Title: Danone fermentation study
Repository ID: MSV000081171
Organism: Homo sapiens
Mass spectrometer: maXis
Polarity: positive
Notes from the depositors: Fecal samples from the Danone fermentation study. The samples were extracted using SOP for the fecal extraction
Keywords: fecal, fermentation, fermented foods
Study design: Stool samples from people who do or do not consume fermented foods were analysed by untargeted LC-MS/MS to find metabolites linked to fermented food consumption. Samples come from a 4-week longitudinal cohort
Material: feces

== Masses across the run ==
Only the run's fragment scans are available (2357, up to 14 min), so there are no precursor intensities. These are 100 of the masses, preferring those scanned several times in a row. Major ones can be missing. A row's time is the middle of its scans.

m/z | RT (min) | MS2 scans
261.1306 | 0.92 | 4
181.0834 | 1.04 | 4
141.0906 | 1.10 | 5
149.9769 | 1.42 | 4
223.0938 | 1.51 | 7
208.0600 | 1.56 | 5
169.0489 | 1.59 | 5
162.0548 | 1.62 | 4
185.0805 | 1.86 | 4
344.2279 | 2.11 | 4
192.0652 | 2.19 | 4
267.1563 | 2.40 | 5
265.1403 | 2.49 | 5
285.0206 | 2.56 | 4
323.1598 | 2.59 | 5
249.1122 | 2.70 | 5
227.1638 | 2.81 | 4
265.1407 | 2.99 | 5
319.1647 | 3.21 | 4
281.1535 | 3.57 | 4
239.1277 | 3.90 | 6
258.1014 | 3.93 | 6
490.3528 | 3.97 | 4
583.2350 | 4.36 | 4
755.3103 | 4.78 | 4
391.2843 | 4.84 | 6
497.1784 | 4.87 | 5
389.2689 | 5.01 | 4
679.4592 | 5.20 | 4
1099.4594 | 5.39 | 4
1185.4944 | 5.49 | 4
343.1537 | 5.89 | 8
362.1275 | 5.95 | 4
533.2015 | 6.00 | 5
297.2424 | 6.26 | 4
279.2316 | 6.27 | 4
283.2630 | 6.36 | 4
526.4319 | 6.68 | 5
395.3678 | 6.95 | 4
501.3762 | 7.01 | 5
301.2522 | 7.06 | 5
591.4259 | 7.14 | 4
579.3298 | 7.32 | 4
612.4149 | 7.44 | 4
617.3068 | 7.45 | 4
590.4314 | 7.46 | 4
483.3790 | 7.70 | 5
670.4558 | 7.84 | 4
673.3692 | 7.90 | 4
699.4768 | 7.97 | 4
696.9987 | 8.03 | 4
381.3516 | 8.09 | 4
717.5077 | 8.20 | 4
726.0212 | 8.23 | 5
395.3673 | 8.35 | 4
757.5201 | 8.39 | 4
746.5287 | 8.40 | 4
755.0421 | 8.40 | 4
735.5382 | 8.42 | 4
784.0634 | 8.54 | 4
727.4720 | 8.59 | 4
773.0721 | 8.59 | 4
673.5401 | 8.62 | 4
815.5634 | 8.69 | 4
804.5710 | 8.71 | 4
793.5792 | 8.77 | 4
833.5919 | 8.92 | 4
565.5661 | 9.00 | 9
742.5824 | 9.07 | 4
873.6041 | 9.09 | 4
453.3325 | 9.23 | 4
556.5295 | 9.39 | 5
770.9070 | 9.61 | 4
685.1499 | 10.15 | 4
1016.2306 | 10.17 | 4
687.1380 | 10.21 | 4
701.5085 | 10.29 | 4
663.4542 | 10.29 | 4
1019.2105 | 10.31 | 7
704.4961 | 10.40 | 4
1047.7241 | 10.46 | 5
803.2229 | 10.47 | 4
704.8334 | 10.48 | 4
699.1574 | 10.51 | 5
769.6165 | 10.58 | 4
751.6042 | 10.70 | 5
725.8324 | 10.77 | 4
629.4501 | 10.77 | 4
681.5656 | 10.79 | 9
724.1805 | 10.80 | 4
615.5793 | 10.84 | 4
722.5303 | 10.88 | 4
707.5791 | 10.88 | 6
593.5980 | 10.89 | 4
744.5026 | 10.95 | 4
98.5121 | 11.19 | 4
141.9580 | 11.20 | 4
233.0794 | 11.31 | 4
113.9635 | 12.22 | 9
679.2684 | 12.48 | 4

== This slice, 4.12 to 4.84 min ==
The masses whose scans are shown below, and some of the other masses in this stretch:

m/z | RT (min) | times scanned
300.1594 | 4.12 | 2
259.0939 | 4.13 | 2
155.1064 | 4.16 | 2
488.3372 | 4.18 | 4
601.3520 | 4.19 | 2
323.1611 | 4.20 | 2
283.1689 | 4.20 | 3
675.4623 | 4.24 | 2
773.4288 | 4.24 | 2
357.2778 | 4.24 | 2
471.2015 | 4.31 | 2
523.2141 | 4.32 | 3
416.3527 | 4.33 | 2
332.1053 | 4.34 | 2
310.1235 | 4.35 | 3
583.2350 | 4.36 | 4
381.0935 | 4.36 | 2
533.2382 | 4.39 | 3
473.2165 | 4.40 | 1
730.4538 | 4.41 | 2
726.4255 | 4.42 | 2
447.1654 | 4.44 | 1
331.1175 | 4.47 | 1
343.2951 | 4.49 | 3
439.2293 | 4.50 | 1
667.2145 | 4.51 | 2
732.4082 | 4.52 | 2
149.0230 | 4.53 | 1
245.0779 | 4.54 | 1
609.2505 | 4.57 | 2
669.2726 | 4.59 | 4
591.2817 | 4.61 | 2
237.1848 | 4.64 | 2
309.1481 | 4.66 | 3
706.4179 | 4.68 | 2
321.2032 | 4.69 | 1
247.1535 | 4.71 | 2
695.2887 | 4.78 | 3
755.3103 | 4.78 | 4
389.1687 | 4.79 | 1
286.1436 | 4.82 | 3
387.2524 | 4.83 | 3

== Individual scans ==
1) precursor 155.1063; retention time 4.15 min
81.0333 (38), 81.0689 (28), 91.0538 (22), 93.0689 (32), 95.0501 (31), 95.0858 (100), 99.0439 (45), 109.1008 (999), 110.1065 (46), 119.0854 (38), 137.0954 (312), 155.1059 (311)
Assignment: C9H15O2+; most likely C9H14O2 as [M+H]+. No structure assigned. (p = 0.98).
Possible structures for C9H14O2 [M+H]+ (probability): 2-nonen-4-olide, CCCCCC1C=CC(=O)O1 43%; 2-butan-2-yl-2,3-dihydropyran-6-one, CCC(C)C1CC=CC(=O)O1 5%; 2-butyl-3-methyl-2H-furan-5-one, CCCCC1OC(=O)C=C1C 3%; none of these 49%

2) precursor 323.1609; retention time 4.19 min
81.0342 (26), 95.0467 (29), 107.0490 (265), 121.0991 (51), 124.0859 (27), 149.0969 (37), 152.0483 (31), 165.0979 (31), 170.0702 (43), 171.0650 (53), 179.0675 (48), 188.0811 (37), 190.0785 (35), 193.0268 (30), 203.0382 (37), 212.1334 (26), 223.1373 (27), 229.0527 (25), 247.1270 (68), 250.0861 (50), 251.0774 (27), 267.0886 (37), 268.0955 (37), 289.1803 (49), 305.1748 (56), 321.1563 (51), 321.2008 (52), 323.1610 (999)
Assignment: Fragments: 179.0675 C8H12NaO3+, 107.0490 C7H7O+. Tentatively Centrolobol, Oc1ccc(CCCCC(O)CCc2ccc(O)cc2)cc1 (C19H24O3, [M+Na]+).

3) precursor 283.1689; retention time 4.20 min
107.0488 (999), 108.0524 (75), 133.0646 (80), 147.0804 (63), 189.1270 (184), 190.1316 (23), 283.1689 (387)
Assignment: Fragments: 189.1270 C13H17O+, 133.0646 C9H9O+, 107.0488 C7H7O+. Ion formula C19H23O2+; adduct and structure open. (p = 1.00)

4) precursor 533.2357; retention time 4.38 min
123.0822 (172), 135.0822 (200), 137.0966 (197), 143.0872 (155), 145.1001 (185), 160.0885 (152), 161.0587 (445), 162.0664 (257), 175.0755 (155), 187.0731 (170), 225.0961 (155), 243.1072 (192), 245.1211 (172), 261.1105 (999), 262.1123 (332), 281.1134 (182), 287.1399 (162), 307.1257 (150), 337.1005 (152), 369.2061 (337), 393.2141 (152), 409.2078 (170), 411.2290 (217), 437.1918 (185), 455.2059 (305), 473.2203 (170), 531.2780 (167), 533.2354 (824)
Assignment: Fragments: 455.2059 C26H31O7+, 369.2061 C23H29O4+, 161.0587 C10H9O2+, 137.0966 C9H13O+. Ion formula probably C26H38NaO10+. (p = 0.73)

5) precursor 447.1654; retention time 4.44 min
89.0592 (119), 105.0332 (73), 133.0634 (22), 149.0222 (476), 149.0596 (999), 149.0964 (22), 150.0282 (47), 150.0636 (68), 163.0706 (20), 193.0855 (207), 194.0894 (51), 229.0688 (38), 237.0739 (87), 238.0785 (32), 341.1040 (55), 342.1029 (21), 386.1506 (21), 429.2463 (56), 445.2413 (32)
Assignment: C23H27O9+; most likely C23H26O9 as [M+H]+. No structure assigned. (p = 0.93). Likely class: Benzene and substituted derivatives.
Possible structures for C23H26O9 [M+H]+ (probability): O=C(OCCOCCOC(=O)c1ccccc1C(=O)OCCOCCO)c1ccccc1 (in silico) 22%; none of these 78%

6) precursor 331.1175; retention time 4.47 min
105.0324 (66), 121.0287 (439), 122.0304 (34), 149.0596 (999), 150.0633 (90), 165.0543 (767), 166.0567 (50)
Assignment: Assigned ions: 165.0543 C9H9O3+, 149.0596 C9H9O2+, 121.0287 C7H5O2+. C18H19O6+; most likely C18H18O6 as [M+H]+. No structure assigned. (p = 0.95). Likely class: Benzene and substituted derivatives.
Possible structures for C18H18O6 [M+H]+ (probability): O=C(OCCOCCOC(=O)c1ccc(O)cc1)c1ccccc1 (in silico) 15%; O=C(OCCOCCOC(=O)c1ccccc1O)c1ccccc1 (in silico) 3%; none of these 82%

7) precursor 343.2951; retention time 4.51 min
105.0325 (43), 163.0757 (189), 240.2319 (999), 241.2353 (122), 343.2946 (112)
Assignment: Ion formula C19H39N2O3+; adduct and structure open. (p = 1.00) Likely class: Carboxylic acids and derivatives.

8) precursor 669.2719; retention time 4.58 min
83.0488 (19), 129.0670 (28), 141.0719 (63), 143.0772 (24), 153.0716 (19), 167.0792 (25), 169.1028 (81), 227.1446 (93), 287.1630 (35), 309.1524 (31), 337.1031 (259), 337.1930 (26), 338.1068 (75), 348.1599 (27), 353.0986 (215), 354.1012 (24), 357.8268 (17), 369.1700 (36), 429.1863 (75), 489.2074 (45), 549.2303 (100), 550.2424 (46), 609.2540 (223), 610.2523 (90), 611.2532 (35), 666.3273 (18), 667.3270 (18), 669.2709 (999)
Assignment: Precursor loses C6H12O6 to 489.2074. Ion formula probably C30H46NaO15+. This scan alone may not settle the call. (p = 0.81)

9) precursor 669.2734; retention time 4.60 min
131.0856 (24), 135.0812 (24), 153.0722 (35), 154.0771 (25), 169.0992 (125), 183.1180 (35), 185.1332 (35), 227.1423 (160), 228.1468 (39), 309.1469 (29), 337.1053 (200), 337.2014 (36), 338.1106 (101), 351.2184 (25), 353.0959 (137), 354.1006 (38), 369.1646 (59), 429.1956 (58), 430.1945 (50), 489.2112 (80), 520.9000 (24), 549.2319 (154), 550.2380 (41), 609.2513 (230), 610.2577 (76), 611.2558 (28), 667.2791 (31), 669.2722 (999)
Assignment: Precursor loses C2H4O2 to 609.2513, C6H12O6 to 489.2112. Fragment formulas: 429.1956 C17H33O12+, 369.1646 C20H26NaO5+, 227.1423 C16H19O+. Ion formula probably C30H46NaO15+. (p = 0.69)

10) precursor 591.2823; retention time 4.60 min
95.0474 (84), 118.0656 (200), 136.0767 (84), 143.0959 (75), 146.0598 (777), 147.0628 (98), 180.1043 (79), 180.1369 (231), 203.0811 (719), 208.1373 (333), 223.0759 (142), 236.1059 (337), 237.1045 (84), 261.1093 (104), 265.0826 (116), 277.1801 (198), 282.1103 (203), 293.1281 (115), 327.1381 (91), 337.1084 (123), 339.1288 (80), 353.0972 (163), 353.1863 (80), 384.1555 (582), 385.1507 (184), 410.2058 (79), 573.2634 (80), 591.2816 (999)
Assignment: Ion formula probably C32H39N4O7+. (p = 0.54)

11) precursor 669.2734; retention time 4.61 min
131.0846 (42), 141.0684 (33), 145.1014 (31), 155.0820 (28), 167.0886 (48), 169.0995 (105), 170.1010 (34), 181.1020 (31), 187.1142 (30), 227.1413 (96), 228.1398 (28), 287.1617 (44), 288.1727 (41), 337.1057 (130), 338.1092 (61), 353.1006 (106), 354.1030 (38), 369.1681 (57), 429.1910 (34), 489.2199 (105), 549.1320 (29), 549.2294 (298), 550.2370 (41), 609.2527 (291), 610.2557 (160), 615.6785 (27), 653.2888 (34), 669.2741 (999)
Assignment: Precursor loses C2H4O2 to 609.2527. Ion formula probably C30H46NaO15+. This scan alone may not settle the call. (p = 0.80)

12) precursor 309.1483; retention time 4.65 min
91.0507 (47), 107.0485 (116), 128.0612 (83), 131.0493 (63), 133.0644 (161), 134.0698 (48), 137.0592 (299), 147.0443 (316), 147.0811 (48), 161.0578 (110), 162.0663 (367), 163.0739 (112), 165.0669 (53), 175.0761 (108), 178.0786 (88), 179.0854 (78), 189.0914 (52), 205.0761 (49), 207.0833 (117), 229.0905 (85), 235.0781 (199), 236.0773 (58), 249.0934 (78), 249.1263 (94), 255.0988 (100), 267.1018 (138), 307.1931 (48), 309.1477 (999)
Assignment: Precursor loses C3H6 to 267.1018, C2H4O2 to 249.1263. Peaks explained: 147.0443 C9H7O2+, 137.0592 C8H9O2+, 133.0644 C9H9O+. C20H21O3+; most likely C20H20O3 as [M+H]+. No structure assigned.

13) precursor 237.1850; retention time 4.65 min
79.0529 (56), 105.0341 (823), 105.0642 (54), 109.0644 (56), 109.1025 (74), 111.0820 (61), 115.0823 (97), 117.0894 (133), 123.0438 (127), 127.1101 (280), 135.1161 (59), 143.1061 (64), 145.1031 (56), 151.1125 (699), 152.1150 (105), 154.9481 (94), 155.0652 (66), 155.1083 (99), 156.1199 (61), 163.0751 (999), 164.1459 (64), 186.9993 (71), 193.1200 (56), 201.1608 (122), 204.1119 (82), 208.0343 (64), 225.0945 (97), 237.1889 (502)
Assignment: Small ions: 135.1161 C10H15+, 123.0438 C7H7O2+.

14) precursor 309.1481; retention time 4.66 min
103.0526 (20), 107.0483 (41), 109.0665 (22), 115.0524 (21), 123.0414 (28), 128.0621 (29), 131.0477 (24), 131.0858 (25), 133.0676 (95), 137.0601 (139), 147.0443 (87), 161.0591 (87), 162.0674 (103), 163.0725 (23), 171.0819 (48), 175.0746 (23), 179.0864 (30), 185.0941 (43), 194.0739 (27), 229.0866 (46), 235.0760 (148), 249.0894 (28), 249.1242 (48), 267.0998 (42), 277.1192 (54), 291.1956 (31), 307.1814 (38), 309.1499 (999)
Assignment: Precursor loses C3H6 to 267.0998. Small ions: 137.0601 C8H9O2+, 131.0858 C10H11+.

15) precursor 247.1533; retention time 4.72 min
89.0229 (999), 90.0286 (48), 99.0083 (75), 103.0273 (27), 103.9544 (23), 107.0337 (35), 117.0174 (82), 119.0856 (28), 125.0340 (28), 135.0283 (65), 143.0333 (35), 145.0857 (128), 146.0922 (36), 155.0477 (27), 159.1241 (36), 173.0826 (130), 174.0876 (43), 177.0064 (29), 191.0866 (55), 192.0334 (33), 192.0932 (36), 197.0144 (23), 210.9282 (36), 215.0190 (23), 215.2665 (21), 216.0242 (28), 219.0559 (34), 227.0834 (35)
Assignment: Ion formula probably C12H23O5+. This scan alone may not settle the call. (p = 0.69).
Possible structures for C12H22O5 [M+H]+ (probability): butyl 2-(2-butoxy-2-oxoethoxy)acetate, CCCCOC(=O)COCC(=O)OCCCC 21%; dibutyl (s)-malate, CCCCOC(=O)CC(O)C(=O)OCCCC 6%; none of these 73%

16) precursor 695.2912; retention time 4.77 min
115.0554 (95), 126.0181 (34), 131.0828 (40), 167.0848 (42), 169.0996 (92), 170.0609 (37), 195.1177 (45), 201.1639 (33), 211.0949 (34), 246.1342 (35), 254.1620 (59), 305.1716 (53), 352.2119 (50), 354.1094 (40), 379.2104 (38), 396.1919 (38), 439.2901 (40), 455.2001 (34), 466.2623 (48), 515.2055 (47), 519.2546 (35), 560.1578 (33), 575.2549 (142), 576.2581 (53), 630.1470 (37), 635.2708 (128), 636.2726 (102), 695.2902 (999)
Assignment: Precursor loses C2H4O2 to 635.2708. Ion formula C32H48NaO15+; adduct and structure open. This scan alone may not settle the call.

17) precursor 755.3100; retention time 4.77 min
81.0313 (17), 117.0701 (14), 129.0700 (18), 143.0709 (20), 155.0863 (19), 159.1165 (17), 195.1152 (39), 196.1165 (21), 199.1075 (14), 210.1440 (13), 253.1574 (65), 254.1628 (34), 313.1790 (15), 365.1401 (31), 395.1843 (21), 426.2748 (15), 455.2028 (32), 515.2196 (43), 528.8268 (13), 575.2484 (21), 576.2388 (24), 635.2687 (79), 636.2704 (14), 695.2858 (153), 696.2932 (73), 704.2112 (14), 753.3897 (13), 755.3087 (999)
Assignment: Precursor loses C2H4O2 to 695.2858, C6H12O6 to 575.2484. Ion formula probably C34H52NaO17+. This scan alone may not settle the call. (p = 0.88)

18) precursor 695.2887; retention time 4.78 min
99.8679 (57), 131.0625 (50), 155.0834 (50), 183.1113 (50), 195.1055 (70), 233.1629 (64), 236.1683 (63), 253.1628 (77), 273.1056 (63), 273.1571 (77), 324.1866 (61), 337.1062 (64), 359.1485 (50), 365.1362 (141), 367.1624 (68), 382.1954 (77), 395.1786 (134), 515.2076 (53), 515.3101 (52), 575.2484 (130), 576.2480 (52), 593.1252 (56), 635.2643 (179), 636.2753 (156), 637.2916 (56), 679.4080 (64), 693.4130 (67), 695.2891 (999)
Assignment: Precursor loses C2H4O2 to 635.2643. Ion formula C32H48NaO15+; adduct and structure open. This scan alone may not settle the call.

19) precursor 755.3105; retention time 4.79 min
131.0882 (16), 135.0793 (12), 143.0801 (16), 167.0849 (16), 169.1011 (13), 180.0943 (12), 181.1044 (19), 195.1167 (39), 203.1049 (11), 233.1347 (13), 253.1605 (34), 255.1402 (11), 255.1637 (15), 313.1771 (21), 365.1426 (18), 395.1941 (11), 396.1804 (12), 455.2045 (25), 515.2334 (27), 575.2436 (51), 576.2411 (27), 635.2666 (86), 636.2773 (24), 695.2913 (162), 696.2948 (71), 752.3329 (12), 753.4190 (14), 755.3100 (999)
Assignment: Precursor loses C6H12O6 to 575.2436. Ion formula probably C34H52NaO17+. This scan alone may not settle the call. (p = 0.89)

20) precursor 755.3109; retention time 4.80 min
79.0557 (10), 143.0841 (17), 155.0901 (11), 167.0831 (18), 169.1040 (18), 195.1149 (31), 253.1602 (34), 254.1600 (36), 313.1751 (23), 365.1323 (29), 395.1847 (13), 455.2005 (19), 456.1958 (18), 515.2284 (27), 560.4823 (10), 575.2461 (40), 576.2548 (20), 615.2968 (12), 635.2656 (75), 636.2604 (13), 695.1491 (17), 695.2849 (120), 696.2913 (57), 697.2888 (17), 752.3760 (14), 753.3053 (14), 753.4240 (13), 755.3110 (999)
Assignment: Precursor loses C6H12O6 to 575.2461. Fragments: 695.2849 C32H48NaO15+, 575.2461 C28H40NaO11+. Ion formula probably C34H52NaO17+. (p = 0.67)

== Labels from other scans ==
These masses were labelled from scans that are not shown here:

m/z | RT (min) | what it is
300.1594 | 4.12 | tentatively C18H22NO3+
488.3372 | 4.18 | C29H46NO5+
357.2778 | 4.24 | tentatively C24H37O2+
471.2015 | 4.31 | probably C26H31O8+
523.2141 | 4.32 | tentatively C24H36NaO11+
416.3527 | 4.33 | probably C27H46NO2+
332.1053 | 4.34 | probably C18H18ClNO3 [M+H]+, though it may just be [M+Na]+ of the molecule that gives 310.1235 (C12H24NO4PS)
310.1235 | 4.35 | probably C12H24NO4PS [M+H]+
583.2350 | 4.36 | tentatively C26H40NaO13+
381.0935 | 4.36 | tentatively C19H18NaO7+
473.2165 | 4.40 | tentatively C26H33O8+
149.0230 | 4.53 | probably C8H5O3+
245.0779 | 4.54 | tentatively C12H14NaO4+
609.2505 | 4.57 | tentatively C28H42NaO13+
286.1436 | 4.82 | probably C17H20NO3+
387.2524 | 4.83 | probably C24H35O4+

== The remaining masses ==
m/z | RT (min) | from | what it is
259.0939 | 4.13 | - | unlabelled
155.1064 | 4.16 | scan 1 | probably C9H14O2 [M+H]+
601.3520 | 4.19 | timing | probably [2M+H]+ of the molecule that gives 323.1611 (tentatively Centrolobol)
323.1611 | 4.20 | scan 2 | tentatively Centrolobol, C19H24O3 [M+Na]+
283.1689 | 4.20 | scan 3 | C19H23O2+
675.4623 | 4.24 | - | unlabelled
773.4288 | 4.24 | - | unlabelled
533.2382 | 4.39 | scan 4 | tentatively C26H38NaO10+
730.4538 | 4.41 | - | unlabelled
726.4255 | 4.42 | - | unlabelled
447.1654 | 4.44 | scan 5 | probably C23H26O9 [M+H]+
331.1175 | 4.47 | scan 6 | probably C18H18O6 [M+H]+
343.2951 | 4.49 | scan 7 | C19H39N2O3+
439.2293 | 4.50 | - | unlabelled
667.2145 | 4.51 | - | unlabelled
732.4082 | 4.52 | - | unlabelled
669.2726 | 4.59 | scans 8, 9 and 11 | tentatively C30H46NaO15+
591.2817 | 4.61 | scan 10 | tentatively C32H39N4O7+
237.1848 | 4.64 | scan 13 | unlabelled
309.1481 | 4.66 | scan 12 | probably C20H20O3 [M+H]+
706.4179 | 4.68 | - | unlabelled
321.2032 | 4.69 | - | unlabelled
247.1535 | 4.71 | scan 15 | tentatively C12H23O5+
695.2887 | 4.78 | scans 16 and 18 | probably C32H48NaO15+
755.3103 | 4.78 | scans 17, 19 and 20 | tentatively C34H52NaO17+
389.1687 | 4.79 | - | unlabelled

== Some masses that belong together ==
- At 4.20 min, 2 masses probably come from one molecule, tentatively Centrolobol (C19H24O3): 323.1611 [M+Na]+ and 601.3520 [2M+H]+.